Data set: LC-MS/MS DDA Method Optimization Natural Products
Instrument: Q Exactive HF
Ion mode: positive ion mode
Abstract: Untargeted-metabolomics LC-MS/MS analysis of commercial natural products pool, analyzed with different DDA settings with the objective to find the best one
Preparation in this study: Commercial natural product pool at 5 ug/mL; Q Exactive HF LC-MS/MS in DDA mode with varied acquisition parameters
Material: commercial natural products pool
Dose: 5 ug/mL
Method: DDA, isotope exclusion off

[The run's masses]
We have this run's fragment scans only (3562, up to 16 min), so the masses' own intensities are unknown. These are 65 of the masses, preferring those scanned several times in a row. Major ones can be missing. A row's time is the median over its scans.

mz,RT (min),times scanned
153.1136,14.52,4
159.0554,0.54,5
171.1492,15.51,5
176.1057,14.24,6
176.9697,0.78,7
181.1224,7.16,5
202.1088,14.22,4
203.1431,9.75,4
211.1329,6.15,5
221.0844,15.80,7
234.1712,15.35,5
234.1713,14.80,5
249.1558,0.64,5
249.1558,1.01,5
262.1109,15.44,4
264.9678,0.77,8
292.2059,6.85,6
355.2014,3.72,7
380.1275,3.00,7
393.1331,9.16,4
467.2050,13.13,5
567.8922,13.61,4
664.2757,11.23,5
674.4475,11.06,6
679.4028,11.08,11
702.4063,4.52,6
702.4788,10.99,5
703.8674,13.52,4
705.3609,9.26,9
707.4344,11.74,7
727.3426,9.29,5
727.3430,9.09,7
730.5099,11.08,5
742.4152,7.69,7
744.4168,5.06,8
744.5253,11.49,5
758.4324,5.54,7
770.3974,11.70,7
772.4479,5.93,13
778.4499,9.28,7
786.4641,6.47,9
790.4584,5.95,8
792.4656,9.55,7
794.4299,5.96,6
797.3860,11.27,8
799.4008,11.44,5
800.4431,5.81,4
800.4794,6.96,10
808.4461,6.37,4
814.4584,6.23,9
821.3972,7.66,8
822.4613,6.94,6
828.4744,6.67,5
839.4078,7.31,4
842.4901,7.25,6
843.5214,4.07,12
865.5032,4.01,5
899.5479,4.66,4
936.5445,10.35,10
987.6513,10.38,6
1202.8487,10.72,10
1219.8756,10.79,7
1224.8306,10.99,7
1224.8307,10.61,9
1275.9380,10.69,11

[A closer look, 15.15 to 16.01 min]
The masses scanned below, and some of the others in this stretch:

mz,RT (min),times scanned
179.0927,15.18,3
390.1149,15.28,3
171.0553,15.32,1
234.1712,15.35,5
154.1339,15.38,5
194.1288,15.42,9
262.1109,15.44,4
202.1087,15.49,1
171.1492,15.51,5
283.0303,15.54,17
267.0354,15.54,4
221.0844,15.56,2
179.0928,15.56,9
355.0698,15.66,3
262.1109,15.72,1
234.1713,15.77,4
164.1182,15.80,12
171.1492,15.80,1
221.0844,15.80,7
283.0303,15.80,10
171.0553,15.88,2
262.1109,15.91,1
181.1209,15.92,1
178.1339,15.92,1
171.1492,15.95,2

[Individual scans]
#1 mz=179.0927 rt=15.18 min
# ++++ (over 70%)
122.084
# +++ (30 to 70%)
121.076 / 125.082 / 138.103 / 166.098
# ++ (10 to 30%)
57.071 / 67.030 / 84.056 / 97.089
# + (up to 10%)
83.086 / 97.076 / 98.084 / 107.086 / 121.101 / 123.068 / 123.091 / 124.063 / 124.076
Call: Composition C8H11N4O+; not identified further. This scan alone may not settle the call. (p = 0.96).
Peak formulas, by exact mass:
  57.071: C4H9+
  67.030: C3H3N2+
  83.086: C6H11+ (loss of C2N4O)
  84.056: C3H6N3+ (loss of C5H5NO)
  97.076: C5H9N2+ (loss of C3H2N2O)
  121.076: C7H9N2+ (loss of CH2N2O)
  122.084: C7H10N2+•
  123.091: C7H11N2+ (loss of CN2O)
  124.076: C7H10NO+ (loss of CHN3)
  125.082: C5H9N4+ (loss of C3H2O)

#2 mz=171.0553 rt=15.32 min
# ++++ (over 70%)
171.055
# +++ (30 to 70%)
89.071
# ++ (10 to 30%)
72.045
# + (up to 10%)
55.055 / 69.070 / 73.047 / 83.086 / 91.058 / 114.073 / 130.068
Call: Small ions: 89.071 C3H9N2O+. No formula scored well. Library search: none.

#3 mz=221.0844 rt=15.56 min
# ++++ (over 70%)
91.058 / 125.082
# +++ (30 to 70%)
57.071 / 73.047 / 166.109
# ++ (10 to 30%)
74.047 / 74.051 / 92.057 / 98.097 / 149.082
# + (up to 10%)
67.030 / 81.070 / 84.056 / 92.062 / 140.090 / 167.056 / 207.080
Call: Reads as metal adduct ion. This scan alone may not settle the call. (p = 0.95)

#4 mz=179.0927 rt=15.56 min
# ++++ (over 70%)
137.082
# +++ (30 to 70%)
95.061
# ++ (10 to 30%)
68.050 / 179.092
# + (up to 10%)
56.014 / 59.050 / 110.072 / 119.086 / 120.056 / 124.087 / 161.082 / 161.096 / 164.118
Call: Composition C8H11N4O+; not identified further. (p = 1.00).
Peak formulas, by exact mass:
  68.050: C4H6N+
  95.061: C5H7N2+ (loss of C3H4N2O)
  120.056: C6H6N3+ (loss of C2H5NO)
  124.087: C6H10N3+ (loss of C2HNO)
  137.082: C6H9N4+ (loss of C2H2O)
  161.082: C8H9N4+ (loss of H2O)
  179.092: precursor

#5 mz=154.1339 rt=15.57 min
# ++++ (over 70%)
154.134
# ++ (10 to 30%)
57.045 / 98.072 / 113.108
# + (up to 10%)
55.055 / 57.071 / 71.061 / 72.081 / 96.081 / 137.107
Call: Composition C8H16N3+; not identified further. (p = 1.00).
Peak formulas, by exact mass:
  55.055: C4H7+ (loss of C4H9N3)
  57.045: C2H5N2+ (loss of C6H11N)
  57.071: C4H9+ (loss of C4H7N3)
  72.081: C4H10N+ (loss of C4H6N2)
  96.081: C6H10N+ (loss of C2H6N2)
  98.072: C4H8N3+ (loss of C4H8)
  113.108: C6H13N2+ (loss of C2H3N)
  154.134: precursor

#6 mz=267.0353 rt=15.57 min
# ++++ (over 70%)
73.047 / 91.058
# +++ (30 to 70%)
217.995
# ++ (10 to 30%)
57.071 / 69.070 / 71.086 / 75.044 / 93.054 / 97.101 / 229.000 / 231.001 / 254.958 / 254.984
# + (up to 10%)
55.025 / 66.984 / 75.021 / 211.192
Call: Reads as metal adduct ion. (p = 0.97)

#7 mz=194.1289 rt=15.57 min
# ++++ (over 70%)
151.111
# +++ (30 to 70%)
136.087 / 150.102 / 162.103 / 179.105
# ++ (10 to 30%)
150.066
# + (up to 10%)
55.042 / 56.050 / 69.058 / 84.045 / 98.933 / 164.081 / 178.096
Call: Composition C10H16N3O+; not identified further. (p = 0.99).
Peak formulas, by exact mass:
  56.050: C3H6N+
  84.045: C4H6NO+
  136.087: C7H10N3+ (loss of C3H6O)
  150.066: C7H8N3O+ (loss of C3H8)
  150.102: C8H12N3+ (loss of C2H4O)
  151.111: C8H13N3+•
  162.103: C9H12N3+ (loss of CH4O)
  164.081: C8H10N3O+ (loss of C2H6)
  179.105: C9H13N3O+•

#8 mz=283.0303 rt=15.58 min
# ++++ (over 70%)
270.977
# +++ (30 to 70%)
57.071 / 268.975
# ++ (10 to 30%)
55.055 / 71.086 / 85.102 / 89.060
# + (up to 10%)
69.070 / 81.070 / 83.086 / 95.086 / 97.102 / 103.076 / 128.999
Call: Reads as inorganic or metal-containing ion. This scan alone may not settle the call. (p = 0.78)

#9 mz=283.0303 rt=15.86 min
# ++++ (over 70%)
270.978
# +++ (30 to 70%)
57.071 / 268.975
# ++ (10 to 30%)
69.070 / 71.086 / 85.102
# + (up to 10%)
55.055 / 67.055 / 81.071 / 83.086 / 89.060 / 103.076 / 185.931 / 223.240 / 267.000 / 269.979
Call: Reads as inorganic or metal-containing ion. This scan alone may not settle the call. (p = 0.78)

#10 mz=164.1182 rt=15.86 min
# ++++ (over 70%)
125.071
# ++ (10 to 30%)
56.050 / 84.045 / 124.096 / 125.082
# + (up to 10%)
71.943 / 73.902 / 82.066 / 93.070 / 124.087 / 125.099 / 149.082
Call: Ion formula probably C9H14N3+. This scan alone may not settle the call. Some main peaks are unassigned, so the spectrum may be mixed.

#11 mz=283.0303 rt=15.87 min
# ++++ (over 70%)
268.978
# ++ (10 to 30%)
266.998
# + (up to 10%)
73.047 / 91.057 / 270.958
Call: Reads as inorganic or metal-containing ion. (p = 0.80)

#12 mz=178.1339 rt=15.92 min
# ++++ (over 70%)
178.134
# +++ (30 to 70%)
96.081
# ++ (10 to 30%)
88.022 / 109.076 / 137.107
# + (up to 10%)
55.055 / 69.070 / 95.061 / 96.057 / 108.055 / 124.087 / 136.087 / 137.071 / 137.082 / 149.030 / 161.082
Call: Composition C10H16N3+; not identified further. (p = 0.99).
Peak formulas, by exact mass:
  55.055: C4H7+
  69.070: C5H9+
  95.061: C5H7N2+ (loss of C5H9N)
  96.057: C4H6N3+ (loss of C6H10)
  96.081: C6H10N+ (loss of C4H6N2)
  108.055: C5H6N3+ (loss of C5H10)
  109.076: C6H9N2+ (loss of C4H7N)
  124.087: C6H10N3+ (loss of C4H6)
  136.087: C7H10N3+ (loss of C3H6)
  137.107: C8H13N2+ (loss of C2H3N)
  178.134: precursor

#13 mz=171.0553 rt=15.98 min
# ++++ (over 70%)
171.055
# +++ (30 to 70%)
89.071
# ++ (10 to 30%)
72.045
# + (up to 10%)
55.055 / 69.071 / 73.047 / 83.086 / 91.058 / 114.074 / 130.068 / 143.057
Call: Small ions: 89.071 C3H9N2O+. No formula scored well. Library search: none.

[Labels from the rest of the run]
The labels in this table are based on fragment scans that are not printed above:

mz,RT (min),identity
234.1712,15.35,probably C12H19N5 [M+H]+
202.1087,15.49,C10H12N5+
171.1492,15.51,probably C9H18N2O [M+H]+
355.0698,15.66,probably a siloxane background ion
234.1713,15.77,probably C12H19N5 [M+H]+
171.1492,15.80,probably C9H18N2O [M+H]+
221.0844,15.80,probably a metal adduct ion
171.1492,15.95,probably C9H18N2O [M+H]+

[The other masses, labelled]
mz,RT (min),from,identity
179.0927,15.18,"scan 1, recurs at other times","probably C8H11N4O+ (perhaps background, or a peak's tail)"
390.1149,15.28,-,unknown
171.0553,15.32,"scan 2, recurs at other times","unknown (perhaps background, or a peak's tail)"
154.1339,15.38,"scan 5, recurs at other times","C8H16N3+ (perhaps background, or a peak's tail)"
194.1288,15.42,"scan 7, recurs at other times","C10H16N3O+ (perhaps background, or a peak's tail)"
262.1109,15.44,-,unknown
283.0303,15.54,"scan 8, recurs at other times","probably an inorganic or metal-containing ion (perhaps background, or a peak's tail)"
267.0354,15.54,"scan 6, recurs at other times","probably a metal adduct ion (perhaps background, or a peak's tail)"
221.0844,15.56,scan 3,probably a metal adduct ion
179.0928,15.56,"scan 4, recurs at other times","C8H11N4O+ (perhaps background, or a peak's tail)"
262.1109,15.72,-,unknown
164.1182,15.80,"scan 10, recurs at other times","tentatively C9H14N3+ (the spectrum may be mixed) (perhaps background, or a peak's tail)"
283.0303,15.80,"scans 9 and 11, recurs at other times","probably an inorganic or metal-containing ion (perhaps background, or a peak's tail)"
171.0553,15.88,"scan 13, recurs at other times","unknown (perhaps background, or a peak's tail)"
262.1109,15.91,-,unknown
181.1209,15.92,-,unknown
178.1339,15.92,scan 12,C10H16N3+